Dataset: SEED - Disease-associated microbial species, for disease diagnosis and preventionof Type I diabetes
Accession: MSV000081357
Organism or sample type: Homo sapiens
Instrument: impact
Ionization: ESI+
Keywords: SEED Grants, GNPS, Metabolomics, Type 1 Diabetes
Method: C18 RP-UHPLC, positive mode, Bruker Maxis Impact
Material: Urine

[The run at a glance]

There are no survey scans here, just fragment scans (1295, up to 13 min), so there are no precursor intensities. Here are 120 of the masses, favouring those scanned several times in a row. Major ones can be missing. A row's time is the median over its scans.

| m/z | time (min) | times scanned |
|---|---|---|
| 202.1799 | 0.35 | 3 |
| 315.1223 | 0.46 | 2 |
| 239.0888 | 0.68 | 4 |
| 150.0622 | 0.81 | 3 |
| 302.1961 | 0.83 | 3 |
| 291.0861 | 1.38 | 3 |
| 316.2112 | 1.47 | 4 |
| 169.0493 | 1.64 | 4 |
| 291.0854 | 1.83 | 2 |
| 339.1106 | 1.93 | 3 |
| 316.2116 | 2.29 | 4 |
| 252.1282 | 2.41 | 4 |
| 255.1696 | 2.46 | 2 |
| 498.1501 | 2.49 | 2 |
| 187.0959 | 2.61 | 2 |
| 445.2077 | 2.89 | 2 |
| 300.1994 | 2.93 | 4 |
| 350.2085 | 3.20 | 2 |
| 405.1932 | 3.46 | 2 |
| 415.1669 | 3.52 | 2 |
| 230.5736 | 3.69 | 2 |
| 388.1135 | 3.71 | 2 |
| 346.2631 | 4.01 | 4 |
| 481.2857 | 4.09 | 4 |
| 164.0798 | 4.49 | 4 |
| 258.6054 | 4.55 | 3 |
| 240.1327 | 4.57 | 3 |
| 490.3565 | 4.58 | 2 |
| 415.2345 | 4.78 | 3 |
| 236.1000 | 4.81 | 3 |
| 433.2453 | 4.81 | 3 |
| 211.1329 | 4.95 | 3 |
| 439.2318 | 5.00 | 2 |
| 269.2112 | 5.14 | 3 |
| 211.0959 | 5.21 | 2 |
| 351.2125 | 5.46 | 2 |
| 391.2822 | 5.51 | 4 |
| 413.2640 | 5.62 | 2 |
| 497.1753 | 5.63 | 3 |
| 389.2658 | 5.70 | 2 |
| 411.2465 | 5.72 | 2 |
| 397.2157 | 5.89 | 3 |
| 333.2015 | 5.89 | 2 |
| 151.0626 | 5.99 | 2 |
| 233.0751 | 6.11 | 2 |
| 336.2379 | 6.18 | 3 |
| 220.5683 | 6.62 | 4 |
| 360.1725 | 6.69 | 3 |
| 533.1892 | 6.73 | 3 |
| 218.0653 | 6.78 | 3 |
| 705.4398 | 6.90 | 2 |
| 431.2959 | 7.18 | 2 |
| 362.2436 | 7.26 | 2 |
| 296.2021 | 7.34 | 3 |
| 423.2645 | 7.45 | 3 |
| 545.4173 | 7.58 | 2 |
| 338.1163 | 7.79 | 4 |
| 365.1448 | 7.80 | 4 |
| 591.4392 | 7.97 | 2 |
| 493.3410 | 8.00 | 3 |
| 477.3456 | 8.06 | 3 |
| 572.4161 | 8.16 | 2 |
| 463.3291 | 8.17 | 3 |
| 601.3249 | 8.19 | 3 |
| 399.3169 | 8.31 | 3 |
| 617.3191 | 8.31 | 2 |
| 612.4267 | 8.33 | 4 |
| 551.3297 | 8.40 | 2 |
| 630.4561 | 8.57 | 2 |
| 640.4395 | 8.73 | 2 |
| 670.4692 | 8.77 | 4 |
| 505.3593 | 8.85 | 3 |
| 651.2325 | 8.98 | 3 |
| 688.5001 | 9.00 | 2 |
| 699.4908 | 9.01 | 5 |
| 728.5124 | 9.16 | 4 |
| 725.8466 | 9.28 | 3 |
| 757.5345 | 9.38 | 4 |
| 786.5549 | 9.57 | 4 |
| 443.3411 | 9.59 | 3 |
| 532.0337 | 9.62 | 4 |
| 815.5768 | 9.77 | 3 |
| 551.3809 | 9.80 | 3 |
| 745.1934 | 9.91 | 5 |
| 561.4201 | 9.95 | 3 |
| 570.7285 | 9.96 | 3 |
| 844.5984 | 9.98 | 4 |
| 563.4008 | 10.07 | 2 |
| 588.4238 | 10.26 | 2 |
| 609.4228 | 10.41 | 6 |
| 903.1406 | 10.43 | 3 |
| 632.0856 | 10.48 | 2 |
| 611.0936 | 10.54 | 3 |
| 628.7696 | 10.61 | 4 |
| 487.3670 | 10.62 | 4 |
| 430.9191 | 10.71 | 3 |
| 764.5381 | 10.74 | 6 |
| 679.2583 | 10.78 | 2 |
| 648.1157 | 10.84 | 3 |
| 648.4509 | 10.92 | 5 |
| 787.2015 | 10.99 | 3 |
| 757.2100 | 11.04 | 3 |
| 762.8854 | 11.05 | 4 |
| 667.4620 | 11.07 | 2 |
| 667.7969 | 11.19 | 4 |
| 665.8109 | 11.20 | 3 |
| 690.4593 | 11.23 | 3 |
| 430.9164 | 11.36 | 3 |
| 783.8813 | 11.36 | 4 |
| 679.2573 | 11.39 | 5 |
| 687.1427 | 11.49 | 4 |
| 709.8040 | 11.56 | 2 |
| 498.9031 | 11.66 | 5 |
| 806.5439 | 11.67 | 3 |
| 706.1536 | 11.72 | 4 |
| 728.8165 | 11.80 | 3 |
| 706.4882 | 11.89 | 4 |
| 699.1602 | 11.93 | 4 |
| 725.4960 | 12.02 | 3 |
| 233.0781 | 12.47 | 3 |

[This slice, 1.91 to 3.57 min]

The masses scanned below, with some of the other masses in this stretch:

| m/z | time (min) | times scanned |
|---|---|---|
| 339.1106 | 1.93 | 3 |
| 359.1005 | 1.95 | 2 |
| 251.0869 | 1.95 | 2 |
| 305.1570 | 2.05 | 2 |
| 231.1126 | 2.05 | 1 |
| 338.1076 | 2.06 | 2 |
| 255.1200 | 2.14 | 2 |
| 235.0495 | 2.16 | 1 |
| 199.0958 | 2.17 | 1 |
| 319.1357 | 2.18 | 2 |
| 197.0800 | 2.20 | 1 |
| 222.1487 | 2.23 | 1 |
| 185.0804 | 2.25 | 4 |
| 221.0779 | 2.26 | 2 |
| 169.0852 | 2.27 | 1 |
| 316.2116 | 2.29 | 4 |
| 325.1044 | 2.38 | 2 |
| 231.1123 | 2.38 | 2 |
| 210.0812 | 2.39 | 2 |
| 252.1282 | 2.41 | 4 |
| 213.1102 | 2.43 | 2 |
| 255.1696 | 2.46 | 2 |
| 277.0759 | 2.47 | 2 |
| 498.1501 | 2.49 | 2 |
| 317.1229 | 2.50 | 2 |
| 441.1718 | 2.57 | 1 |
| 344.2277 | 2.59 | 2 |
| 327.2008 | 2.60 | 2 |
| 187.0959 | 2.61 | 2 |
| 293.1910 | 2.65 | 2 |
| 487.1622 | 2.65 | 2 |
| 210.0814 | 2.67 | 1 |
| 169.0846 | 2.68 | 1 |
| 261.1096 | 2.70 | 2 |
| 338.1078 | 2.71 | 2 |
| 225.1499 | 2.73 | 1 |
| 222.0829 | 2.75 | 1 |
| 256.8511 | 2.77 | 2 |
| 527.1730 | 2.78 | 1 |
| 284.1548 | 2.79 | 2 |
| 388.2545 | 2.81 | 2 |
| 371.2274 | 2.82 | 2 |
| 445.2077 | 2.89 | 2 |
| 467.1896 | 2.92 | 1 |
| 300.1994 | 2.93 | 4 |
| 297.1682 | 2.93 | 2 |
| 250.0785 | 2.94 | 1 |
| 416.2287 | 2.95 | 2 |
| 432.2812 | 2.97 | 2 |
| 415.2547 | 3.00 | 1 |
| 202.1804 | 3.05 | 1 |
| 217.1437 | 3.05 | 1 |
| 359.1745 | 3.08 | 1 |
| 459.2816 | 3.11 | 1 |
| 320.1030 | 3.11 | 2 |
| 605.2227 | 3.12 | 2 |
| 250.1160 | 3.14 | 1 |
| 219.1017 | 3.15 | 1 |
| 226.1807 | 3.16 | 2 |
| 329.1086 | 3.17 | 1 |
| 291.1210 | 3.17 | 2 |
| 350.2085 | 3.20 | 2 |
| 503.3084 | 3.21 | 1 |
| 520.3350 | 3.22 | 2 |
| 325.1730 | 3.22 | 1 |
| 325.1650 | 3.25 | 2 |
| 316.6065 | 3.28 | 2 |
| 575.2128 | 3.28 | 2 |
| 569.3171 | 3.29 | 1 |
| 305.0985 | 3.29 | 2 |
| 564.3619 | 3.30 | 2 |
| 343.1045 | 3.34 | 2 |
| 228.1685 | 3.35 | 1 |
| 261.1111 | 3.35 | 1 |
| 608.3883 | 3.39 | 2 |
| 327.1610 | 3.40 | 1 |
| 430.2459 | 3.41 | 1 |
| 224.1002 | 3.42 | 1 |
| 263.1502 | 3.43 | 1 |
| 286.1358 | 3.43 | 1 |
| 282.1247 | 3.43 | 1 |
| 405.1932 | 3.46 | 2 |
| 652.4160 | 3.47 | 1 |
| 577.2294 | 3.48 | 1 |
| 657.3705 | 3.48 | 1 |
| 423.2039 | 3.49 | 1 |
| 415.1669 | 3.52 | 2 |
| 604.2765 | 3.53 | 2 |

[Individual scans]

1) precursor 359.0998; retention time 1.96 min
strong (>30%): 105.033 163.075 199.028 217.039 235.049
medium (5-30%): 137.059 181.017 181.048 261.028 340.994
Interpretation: Best ion formula, uncertain: C15H19O10+. A better scan would help confirm this. Some main peaks are unassigned, so the spectrum may be mixed.

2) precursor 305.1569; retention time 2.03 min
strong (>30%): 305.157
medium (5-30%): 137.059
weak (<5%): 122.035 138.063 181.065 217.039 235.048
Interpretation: [M+Na]+ of C12H26O7, probably Hexaethylene glycol, OCCOCCOCCOCCOCCOCCO. Another ion of the same compound would help confirm this.

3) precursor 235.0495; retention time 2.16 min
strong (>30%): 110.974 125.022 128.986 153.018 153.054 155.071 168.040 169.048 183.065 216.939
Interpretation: Likely calcium adduct ion: CaC7H15O6+.

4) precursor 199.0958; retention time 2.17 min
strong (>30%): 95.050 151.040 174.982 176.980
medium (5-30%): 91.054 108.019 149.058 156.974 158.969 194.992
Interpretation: Best ion formula, uncertain: C10H15O4+. The call may need more than this one scan. Some main peaks are unassigned, so the spectrum may be mixed.

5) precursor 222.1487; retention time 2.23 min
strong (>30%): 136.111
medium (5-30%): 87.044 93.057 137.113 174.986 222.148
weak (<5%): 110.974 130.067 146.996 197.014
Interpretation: Ion formula C13H20NO2+; adduct and structure open.
Annotated peaks:
  222.148 C13H20NO2+ (precursor)
  136.111 C9H14N+ (loss of C4H6O2)
  87.044 C4H7O2+

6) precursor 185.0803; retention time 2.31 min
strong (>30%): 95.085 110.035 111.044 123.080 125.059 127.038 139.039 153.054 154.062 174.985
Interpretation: Ion C9H13O4+, likely [M+H]+ of C9H12O4; structure open. Class: Phenols.
Structure candidates for C9H12O4 [M+H]+, most likely first:
  3,4,5-Trimethoxyphenol, COc1cc(O)cc(OC)c1OC 0.35
  2,4,5-trimethoxyphenol, COc1cc(OC)c(OC)cc1O 0.06
  2,3,5-trimethoxyphenol, COc1cc(O)c(OC)c(OC)c1 0.06
  other 0.53
Annotated peaks:
  153.054 C8H9O3+ (loss of CH4O)
  139.039 C7H7O3+ (loss of C2H6O)
  127.038 C6H7O3+ (loss of C3H6O)
  125.059 C7H9O2+ (loss of C2H4O2)
  123.080 C8H11O+ (loss of CH2O3)
  111.044 C6H7O2+ (loss of C3H6O2)
  95.085 C7H11+ (loss of C2H2O4)

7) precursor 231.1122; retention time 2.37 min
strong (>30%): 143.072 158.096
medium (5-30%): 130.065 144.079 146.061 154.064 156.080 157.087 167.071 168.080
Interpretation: C13H14N2O2, [M+H]+: Tetrahydroharman-3-carboxylic acid or an isomer (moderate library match). CC1NC(C(=O)O)Cc2c1[nH]c1ccccc21. Belongs to Alkaloids and derivatives / Harmala alkaloids.
Annotated peaks:
  168.080 C12H10N+ (loss of CH5NO2)
  158.096 C11H12N+ (loss of C2H3NO2)
  156.080 C11H10N+ (loss of C2H5NO2)
  154.064 C11H8N+ (loss of C2H7NO2)
  146.061 C9H8NO+ (loss of C4H7NO)
  144.079 C10H10N+ (loss of C3H5NO2)
  130.065 C9H8N+

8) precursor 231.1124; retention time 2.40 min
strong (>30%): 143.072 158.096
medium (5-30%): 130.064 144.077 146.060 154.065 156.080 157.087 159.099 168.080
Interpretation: [M+H]+ of C13H14N2O2. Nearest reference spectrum Tetrahydroharman-3-carboxylic acid, C1c2c([nH]c3ccccc23)C(C)NC1C(=O)O; the fit is partial, so an isomer is as likely. (Alkaloids and derivatives / Harmala alkaloids).
Annotated peaks:
  168.080 C12H10N+ (loss of CH5NO2)
  158.096 C11H12N+ (loss of C2H3NO2)
  156.080 C11H10N+ (loss of C2H5NO2)
  154.065 C11H8N+ (loss of C2H7NO2)
  146.060 C9H8NO+ (loss of C4H7NO)
  130.064 C9H8N+

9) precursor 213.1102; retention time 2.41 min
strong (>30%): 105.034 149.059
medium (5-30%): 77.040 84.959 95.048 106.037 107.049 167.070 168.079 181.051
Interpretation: Ion C11H17O4+, likely [M+H]+ of C11H16O4; structure open.
Structure candidates for C11H16O4 [M+H]+, most likely first:
  4-(3-hydroxypropyl)-2,6-dimethoxyphenol, COc1cc(CCCO)cc(OC)c1O 0.10
  2-[2-hydroxyethoxy(phenyl)methoxy]ethanol, OCCOC(OCCO)c1ccccc1 0.04
  other 0.86
Annotated peaks:
  167.070 C9H11O3+ (loss of C2H6O)
  149.059 C9H9O2+
  107.049 C7H7O+
  105.034 C7H5O+
  95.048 C6H7O+
  77.040 C6H5+

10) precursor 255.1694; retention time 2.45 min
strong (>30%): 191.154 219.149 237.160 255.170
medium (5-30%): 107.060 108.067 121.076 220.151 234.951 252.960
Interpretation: Ion C13H23N2O3+, likely [M+H]+ of C13H22N2O3; structure open. Class: Hydroxy acids and derivatives.
Annotated peaks:
  255.170 C13H23N2O3+ (precursor)
  237.160 C13H21N2O2+ (loss of H2O)
  219.149 C13H19N2O+ (loss of 2 H2O)
  191.154 C12H19N2+ (loss of CH2O2 + H2O)
  121.076 C7H9N2+
  108.067 C3H10NO3+
  107.060 C6H7N2+

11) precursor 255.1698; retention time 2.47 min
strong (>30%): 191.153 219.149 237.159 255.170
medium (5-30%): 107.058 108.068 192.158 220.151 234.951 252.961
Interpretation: Ion C13H23N2O3+, likely [M+H]+ of C13H22N2O3; structure open. Class: Hydroxy acids and derivatives.
Annotated peaks:
  255.170 C13H23N2O3+ (precursor)
  237.159 C13H21N2O2+ (loss of H2O)
  219.149 C13H19N2O+ (loss of 2 H2O)
  191.153 C12H19N2+ (loss of CH2O2 + H2O)

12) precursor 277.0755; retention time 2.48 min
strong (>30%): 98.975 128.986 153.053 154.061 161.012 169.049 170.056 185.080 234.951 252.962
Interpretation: Ion formula C12H13N4O2S+; adduct and structure open. A better scan would help confirm this.

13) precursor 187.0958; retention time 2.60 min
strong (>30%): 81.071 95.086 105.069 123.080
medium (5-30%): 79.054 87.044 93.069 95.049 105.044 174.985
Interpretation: Ion C9H15O4+, likely [M+H]+ of C9H14O4; structure open.
Annotated peaks:
  123.080 C8H11O+ (loss of CH2O2 + H2O)
  105.069 C8H9+
  95.086 C7H11+ (loss of C2H4O4)
  95.049 C6H7O+ (loss of C3H8O3)
  93.069 C7H9+ (loss of C2H6O4)
  87.044 C4H7O2+
  81.071 C6H9+
  79.054 C6H7+

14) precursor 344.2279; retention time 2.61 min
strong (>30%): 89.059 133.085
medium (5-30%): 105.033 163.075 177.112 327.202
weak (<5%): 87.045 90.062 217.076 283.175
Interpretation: heptaethylene glycol, OCCOCCOCCOCCOCCOCCOCCO; C14H30O8, [M+NH4]+. No standard was run. Class: Organooxygen compounds.
Structure candidates for C14H30O8 [M+NH4]+, most likely first:
  heptaethylene glycol, OCCOCCOCCOCCOCCOCCOCCO 0.92
  other 0.08
Annotated peaks:
  327.202 C14H31O8+ (loss of NH3)
  177.112 C8H17O4+
  163.075 C10H11O2+
  133.085 C6H13O3+
  105.033 C7H5O+
  89.059 C4H9O2+

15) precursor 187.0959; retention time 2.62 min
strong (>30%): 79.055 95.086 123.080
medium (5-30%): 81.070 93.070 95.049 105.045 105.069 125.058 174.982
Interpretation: Ion C9H15O4+, likely [M+H]+ of C9H14O4; structure open.
Annotated peaks:
  125.058 C7H9O2+ (loss of C2H6O2)
  123.080 C8H11O+ (loss of CH2O2 + H2O)
  105.069 C8H9+
  95.086 C7H11+ (loss of C2H4O4)
  95.049 C6H7O+ (loss of C3H8O3)
  93.070 C7H9+ (loss of C2H6O4)
  81.070 C6H9+
  79.055 C6H7+

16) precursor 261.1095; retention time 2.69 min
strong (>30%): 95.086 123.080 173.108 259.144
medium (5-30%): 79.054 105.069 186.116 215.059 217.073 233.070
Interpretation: Best ion formula, uncertain: C15H17O4+. A better scan would help confirm this. Some main peaks are unassigned, so the spectrum may be mixed.

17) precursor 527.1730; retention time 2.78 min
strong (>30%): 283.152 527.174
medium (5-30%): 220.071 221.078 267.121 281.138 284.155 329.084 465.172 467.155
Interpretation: Ion C22H32NaO13+, likely [M+Na]+ of C22H32O13; structure open.
Structure candidates for C22H32O13 [M+Na]+, most likely first:
  COc1cc(CC(O)CO)ccc1OC1OC(COC(=O)CC(C)(O)CC(=O)O)C(O)C(O)C1O (in silico) 0.10
  other 0.90
Annotated peaks:
  527.174 C22H32NaO13+ (precursor)
  465.172 C21H30NaO10+ (loss of CH2O3)
  221.078 C10H14NaO4+

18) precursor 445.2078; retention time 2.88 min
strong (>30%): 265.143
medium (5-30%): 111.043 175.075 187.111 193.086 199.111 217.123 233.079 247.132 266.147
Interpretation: Level 2: C21H32O10 | [M+H]+ | C(=O)(O)C=C(C)C=CC1(O)C2(C)COC1(C)CC(OC1OC(CO)C(O)C(O)C1O)C2 Isomers are not excluded. Belongs to Prenol lipids.
Annotated peaks:
  265.143 C15H21O4+
  247.132 C15H19O3+
  217.123 C14H17O2+
  199.111 C14H15O+
  193.086 C11H13O3+
  187.111 C13H15O+
  175.075 C11H11O2+
  111.043 C6H7O2+

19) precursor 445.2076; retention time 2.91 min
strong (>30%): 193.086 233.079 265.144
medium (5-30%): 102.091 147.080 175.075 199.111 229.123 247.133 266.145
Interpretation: [M+H]+ of C21H32O10; probably dihydrophaseic acid 4-O-glucoside, CC(C=CC1(O)C2(C)COC1(C)CC(OC1OC(CO)C(O)C(O)C1O)C2)=CC(=O)O or a near isomer. Class: Prenol lipids.
Annotated peaks:
  265.144 C15H21O4+
  247.133 C15H19O3+
  233.079 C13H13O4+
  229.123 C15H17O2+
  199.111 C14H15O+
  193.086 C11H13O3+
  175.075 C11H11O2+
  147.080 C10H11O+

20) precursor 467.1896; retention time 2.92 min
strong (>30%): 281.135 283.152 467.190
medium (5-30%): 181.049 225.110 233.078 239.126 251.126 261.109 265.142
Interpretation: Appears at about the same time as scan 18, and the two masses fit one molecule, C21H32O10, as [M+H]+ there and [M+Na]+ here. Going by this scan only: Formula candidates: C18H31N2O12+ 0.10.

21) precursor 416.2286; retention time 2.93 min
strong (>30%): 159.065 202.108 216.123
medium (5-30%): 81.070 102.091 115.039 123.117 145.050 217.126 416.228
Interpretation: Ion C20H34NO8+, likely [M+H]+ of C20H33NO8; structure open.
Structure candidates for C20H33NO8 [M+H]+, most likely first:
  COC(=O)CCC(=O)OCCN1C(C)(C)CC(OC(=O)CCC(=O)O)CC1(C)C (in silico) 0.17
  other 0.83
Annotated peaks:
  416.228 C20H34NO8+ (precursor)
  216.123 C10H18NO4+
  202.108 C9H16NO4+
  159.065 C7H11O4+
  145.050 C6H9O4+
  123.117 C9H15+
  115.039 C5H7O3+
  102.091 C5H12NO+
  81.070 C6H9+

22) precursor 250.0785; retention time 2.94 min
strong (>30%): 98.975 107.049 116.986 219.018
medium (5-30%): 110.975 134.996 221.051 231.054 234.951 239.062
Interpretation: Reads as metal adduct ion.

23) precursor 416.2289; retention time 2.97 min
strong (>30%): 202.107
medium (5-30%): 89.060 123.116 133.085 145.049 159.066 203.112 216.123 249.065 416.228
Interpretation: Ion C20H34NO8+, likely [M+H]+ of C20H33NO8; structure open.
Annotated peaks:
  416.228 C20H34NO8+ (precursor)
  216.123 C10H18NO4+
  202.107 C9H16NO4+
  159.066 C7H11O4+
  145.049 C6H9O4+
  133.085 C6H13O3+
  123.116 C9H15+
  89.060 C4H9O2+

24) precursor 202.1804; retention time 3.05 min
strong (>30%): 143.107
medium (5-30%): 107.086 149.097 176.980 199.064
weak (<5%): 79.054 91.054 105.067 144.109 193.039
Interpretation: Neutral losses: C3H9N to 143.107. Formula candidates: C11H24NO2+ 0.16.

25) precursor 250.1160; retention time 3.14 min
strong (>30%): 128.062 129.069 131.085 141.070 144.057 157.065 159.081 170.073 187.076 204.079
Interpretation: Ion formula C14H17O4+; adduct and structure open. What was isolated is the M+1 isotope of that ion.

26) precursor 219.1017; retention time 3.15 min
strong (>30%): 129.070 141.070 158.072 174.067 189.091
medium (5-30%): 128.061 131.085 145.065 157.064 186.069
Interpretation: Ion formula C13H15O3+; adduct and structure open.
Annotated peaks:
  189.091 C12H13O2+ (loss of CH2O)
  157.064 C11H9O+ (loss of C2H6O2)
  145.065 C10H9O+ (loss of C3H6O2)
  141.070 C11H9+ (loss of C2H6O3)
  131.085 C10H11+ (loss of C3H4O3)
  129.070 C10H9+ (loss of C3H6O3)

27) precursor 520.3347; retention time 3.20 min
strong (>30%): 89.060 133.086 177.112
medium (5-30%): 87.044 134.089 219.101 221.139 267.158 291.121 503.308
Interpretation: C22H46O12, [M+NH4]+: undecaethylene glycol or an isomer (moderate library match). OCCOCCOCCOCCOCCOCCOCCOCCOCCOCCOCCO. (Organic oxygen compounds > Organooxygen compounds).
Annotated peaks:
  503.308 C22H47O12+ (loss of NH3)
  221.139 C10H21O5+
  177.112 C8H17O4+
  133.086 C6H13O3+
  89.060 C4H9O2+
  87.044 C4H7O2+

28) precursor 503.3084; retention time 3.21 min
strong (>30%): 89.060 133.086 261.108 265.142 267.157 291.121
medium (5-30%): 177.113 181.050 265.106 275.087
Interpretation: Comes out with scan 27, and together they fit one molecule, C22H46O12, as [M+NH4]+ there and [M+H]+ here. [M+H]+ of C22H46O12, probably undecaethylene glycol, OCCOCCOCCOCCOCCOCCOCCOCCOCCOCCOCCO. Class: Organooxygen compounds. A better scan would help confirm this.
Structure candidates for C22H46O12 [M+H]+, most likely first:
  undecaethylene glycol, OCCOCCOCCOCCOCCOCCOCCOCCOCCOCCOCCO 0.78
  other 0.22
Annotated peaks:
  267.157 C15H23O4+
  265.142 C15H21O4+
  265.106 C14H17O5+
  181.050 C9H9O4+
  177.113 C8H17O4+
  133.086 C6H13O3+
  89.060 C4H9O2+

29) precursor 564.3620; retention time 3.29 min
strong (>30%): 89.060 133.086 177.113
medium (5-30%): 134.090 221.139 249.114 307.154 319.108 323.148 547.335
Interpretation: [M+NH4]+ of C24H50O13. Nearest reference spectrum dodecaethylene glycol, OCCOCCOCCOCCOCCOCCOCCOCCOCCOCCOCCOCCO; the fit is partial, so an isomer is as likely. Compound class: Organic oxygen compounds > Organooxygen compounds.
Annotated peaks:
  547.335 C24H51O13+ (loss of NH3)
  221.139 C10H21O5+
  177.113 C8H17O4+
  133.086 C6H13O3+
  89.060 C4H9O2+

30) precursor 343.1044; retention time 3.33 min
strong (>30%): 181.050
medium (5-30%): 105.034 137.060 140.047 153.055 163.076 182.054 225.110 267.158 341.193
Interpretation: Tentatively COc1cc(C(=O)OCC2OC(O)C(O)C(O)C2O)cc(OC)c1O or a related isomer (C15H20O10, [M+H-H2O]+).
Structure candidates for C15H20O10 [M+H-H2O]+, most likely first:
  COc1cc(C(=O)OCC2OC(O)C(O)C(O)C2O)cc(OC)c1O 0.30
  Benzoic acid + 1O, 2MeO, O-Hex, COc1cc(C(=O)OC2OC(CO)C(O)C(O)C2O)cc(OC)c1O 0.08
  COc1cc(C(=O)OC2C(O)OC(CO)C(O)C2O)cc(OC)c1O 0.05
  COc1cc(C(=O)OC2C(O)C(O)OC(CO)C2O)cc(OC)c1O (in silico) 0.04
  other 0.53
Annotated peaks:
  225.110 C12H17O4+
  181.050 C9H9O4+
  163.076 C10H11O2+
  153.055 C8H9O3+
  137.060 C8H9O2+
  105.034 C7H5O+

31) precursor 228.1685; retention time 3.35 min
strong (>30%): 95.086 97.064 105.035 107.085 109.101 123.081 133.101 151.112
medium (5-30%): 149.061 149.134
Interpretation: Ion C13H23O3+, likely [M+H]+ of C13H22O3; structure open. What was isolated is the M+1 isotope of that ion.

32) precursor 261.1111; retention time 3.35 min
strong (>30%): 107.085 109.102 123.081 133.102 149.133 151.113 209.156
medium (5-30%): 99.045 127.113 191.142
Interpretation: Small ions: 109.102 C8H13+. Formula candidates: C15H17O4+ 0.43.

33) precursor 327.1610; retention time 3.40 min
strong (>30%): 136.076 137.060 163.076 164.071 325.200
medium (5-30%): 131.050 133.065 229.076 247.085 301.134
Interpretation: Ion formula C20H23O4+; adduct and structure open. Some main peaks are unassigned, so the spectrum may be mixed.

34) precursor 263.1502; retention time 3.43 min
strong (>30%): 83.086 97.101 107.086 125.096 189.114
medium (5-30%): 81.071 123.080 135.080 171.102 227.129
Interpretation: [M+H]+ of C12H22O6. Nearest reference: MG 9:1;O2; the fit is partial. Only the carbons, unsaturation and extra oxygens of the chain are known. (monoacylglycerol).
Annotated peaks:
  227.129 C12H19O4+ (loss of 2 H2O)
  189.114 C9H17O4+ (loss of C3H6O2)
  171.102 C9H15O3+ (loss of C3H8O3)
  135.080 C9H11O+
  125.096 C8H13O+
  107.086 C8H11+
  97.101 C7H13+
  83.086 C6H11+
  81.071 C6H9+

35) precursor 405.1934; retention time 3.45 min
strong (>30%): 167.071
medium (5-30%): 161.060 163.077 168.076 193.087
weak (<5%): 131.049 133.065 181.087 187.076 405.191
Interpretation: Ion formula C22H29O7+; adduct and structure open.
Annotated peaks:
  405.191 C22H29O7+ (precursor)
  193.087 C11H13O3+
  181.087 C10H13O3+
  167.071 C9H11O3+
  163.077 C10H11O2+
  161.060 C10H9O2+
  133.065 C9H9O+

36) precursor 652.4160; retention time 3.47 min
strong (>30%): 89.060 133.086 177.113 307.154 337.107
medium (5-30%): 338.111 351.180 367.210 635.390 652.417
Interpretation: Tentatively HO-PEG14-OH, OCCOCCOCCOCCOCCOCCOCCOCCOCCOCCOCCOCCOCCOCCO (C28H58O15, [M+NH4]+). A better scan would help confirm this.
Structure candidates for C28H58O15 [M+NH4]+, most likely first:
  HO-PEG14-OH, OCCOCCOCCOCCOCCOCCOCCOCCOCCOCCOCCOCCOCCOCCO 0.63
  other 0.37
Annotated peaks:
  652.417 C28H62NO15+ (precursor)
  635.390 C28H59O15+ (loss of NH3)
  351.180 C19H27O6+
  307.154 C17H23O5+
  177.113 C8H17O4+
  133.086 C6H13O3+
  89.060 C4H9O2+

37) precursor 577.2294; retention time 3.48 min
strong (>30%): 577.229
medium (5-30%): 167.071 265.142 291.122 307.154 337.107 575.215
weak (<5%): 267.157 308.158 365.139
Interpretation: Formula candidates: C29H37O12+ 0.43.

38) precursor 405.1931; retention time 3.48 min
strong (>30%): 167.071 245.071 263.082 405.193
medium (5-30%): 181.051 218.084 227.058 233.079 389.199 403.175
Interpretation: Ion formula C22H29O7+; adduct and structure open. A better scan would help confirm this.

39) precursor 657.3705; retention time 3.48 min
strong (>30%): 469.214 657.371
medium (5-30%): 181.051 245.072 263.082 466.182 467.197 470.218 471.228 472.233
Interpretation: Appears at about the same time as scan 36, and the two masses fit one molecule, C28H58O15, as [M+NH4]+ there and [M+Na]+ here. That would make the ion C28H58NaO15+.

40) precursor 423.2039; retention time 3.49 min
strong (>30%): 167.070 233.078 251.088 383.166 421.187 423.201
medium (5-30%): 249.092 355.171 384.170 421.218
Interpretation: Ion formula C22H31O8+; adduct and structure open. A better scan would help confirm this.

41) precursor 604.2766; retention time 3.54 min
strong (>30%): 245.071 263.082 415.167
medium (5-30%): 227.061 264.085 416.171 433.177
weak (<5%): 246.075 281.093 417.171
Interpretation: Formula candidates: C31H42NO11+ 0.17.

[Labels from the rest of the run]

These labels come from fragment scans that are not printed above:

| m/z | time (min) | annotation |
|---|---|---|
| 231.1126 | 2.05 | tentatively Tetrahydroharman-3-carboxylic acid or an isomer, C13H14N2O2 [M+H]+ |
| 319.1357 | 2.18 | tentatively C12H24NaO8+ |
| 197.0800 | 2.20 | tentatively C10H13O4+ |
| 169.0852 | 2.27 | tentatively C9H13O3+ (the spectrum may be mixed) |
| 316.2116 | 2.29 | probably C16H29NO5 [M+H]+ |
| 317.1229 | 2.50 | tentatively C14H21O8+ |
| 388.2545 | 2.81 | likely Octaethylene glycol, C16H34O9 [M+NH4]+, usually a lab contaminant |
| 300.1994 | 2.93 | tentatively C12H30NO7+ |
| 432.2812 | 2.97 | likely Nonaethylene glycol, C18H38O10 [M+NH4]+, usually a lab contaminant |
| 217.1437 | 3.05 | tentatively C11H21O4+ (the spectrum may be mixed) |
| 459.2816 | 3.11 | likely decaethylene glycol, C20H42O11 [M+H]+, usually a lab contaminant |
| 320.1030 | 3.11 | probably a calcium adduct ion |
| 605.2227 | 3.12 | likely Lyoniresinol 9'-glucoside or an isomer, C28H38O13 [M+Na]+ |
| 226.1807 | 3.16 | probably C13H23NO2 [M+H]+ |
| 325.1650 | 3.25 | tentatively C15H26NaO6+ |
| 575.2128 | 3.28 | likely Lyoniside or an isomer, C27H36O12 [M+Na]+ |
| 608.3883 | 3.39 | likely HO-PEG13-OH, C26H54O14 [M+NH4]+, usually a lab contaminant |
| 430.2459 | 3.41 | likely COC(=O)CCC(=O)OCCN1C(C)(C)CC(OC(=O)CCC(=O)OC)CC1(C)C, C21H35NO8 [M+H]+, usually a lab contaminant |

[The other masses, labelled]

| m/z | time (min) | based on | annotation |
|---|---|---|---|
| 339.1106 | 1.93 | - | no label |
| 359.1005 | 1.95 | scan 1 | tentatively C15H19O10+ (the spectrum may be mixed) |
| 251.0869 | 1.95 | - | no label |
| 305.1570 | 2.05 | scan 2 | likely Hexaethylene glycol, C12H26O7 [M+Na]+, usually a lab contaminant |
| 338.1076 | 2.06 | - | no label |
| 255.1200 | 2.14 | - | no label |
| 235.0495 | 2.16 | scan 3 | probably a calcium adduct ion |
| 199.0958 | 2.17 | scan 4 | tentatively C10H15O4+ (the spectrum may be mixed) |
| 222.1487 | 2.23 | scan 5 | C13H20NO2+ |
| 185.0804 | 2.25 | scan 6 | probably C9H12O4 [M+H]+ |
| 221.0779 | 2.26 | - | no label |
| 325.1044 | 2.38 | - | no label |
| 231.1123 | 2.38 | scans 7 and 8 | tentatively Tetrahydroharman-3-carboxylic acid or an isomer, C13H14N2O2 [M+H]+ |
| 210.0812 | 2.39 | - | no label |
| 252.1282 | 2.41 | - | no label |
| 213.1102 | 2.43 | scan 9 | probably C11H16O4 [M+H]+ |
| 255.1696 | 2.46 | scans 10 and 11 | probably C13H22N2O3 [M+H]+ |
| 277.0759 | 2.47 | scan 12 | probably C12H13N4O2S+ |
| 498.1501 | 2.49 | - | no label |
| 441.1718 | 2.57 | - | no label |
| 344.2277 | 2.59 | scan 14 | heptaethylene glycol, C14H30O8 [M+NH4]+, usually a lab contaminant |
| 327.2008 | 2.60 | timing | probably [M+H]+ of the molecule that gives 344.2277 (heptaethylene glycol), usually a lab contaminant |
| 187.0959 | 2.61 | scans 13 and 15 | probably C9H14O4 [M+H]+ |
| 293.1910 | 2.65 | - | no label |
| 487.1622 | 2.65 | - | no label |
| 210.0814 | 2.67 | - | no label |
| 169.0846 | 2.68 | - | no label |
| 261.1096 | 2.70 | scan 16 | tentatively C15H17O4+ (the spectrum may be mixed) |
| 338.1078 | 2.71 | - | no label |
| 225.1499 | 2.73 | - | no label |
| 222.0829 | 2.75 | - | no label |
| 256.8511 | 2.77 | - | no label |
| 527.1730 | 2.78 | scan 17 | probably C22H32O13 [M+Na]+ |
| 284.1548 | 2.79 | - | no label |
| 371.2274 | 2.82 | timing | probably [M+H]+ of the molecule that gives 388.2545 (likely Octaethylene glycol), usually a lab contaminant |
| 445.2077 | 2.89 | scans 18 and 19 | putatively CC(C=CC1(O)C2(C)COC1(C)CC(OC1OC(CO)C(O)C(O)C1O)C2)=CC(=O)O or an isomer, C21H32O10 [M+H]+ |
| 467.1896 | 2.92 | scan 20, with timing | probably [M+Na]+ of the molecule that gives 445.2077 (C21H32O10) |
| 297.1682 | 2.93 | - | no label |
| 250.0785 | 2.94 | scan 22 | probably a metal adduct ion |
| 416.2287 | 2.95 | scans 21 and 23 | probably C20H33NO8 [M+H]+ |
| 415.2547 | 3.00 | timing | probably [M+H]+ of the molecule that gives 432.2812 (likely Nonaethylene glycol), usually a lab contaminant |
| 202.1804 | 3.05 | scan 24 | no label |
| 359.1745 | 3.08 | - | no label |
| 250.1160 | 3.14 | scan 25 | perhaps an isotope peak of C14H17O4+ |
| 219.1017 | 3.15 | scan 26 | C13H15O3+ |
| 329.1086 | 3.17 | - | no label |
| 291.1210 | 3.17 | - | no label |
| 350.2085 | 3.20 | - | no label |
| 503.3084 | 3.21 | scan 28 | likely undecaethylene glycol, C22H46O12 [M+H]+, usually a lab contaminant |
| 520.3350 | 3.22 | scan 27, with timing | probably [M+NH4]+ of the molecule that gives 503.3084 (likely undecaethylene glycol), usually a lab contaminant |
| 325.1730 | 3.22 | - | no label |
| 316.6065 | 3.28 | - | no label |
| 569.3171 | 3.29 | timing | probably [M+Na]+ of the molecule that gives 564.3619 (tentatively dodecaethylene glycol or an isomer), usually a lab contaminant |
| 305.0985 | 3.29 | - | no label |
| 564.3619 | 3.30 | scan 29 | tentatively dodecaethylene glycol or an isomer, C24H50O13 [M+NH4]+, usually a lab contaminant |
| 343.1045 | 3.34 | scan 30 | tentatively COc1cc(C(=O)OCC2OC(O)C(O)C(O)C2O)cc(OC)c1O or an isomer, C15H20O10 [M+H-H2O]+ |
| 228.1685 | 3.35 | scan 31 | perhaps an isotope peak of C13H23O3+ |
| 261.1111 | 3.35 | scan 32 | no label |
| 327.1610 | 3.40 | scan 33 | probably C20H23O4+ (the spectrum may be mixed) |
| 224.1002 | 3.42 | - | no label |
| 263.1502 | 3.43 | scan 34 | tentatively MG 9:1;O2 or an isomer, C12H22O6 [M+H]+ |
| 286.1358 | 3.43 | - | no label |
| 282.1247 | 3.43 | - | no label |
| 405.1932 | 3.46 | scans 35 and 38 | C22H29O7+ |
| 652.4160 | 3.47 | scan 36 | tentatively HO-PEG14-OH, C28H58O15 [M+NH4]+, usually a lab contaminant |
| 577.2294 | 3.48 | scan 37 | no label |
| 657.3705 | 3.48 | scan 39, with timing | probably [M+Na]+ of the molecule that gives 652.4160 (tentatively HO-PEG14-OH), usually a lab contaminant |
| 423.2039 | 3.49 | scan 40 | probably C22H31O8+ |
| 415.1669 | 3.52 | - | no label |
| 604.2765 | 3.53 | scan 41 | no label |

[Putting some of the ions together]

- At 2.59 min, 2 masses probably come from one molecule, heptaethylene glycol (C14H30O8), usually a lab contaminant: 344.2277 [M+NH4]+ and 327.2008 [M+H]+.
- At 2.81 min, 2 masses probably come from one molecule, likely Octaethylene glycol (C16H34O9), usually a lab contaminant: 388.2545 [M+NH4]+ and 371.2274 [M+H]+.
- At 2.89 min, 2 masses probably come from one molecule, putatively CC(C=CC1(O)C2(C)COC1(C)CC(OC1OC(CO)C(O)C(O)C1O)C2)=CC(=O)O or an isomer (C21H32O10): 445.2077 [M+H]+ and 467.1896 [M+Na]+.
- At 2.97 min, 2 masses probably come from one molecule, likely Nonaethylene glycol (C18H38O10), usually a lab contaminant: 432.2812 [M+NH4]+ and 415.2547 [M+H]+.
- At 3.21 min, 2 masses probably come from one molecule, likely undecaethylene glycol (C22H46O12), usually a lab contaminant: 503.3084 [M+H]+ and 520.3350 [M+NH4]+.
- At 3.30 min, 2 masses probably come from one molecule, tentatively dodecaethylene glycol or an isomer (C24H50O13), usually a lab contaminant: 564.3619 [M+NH4]+ and 569.3171 [M+Na]+.
- At 3.47 min, 2 masses probably come from one molecule, tentatively HO-PEG14-OH (C28H58O15), usually a lab contaminant: 652.4160 [M+NH4]+ and 657.3705 [M+Na]+.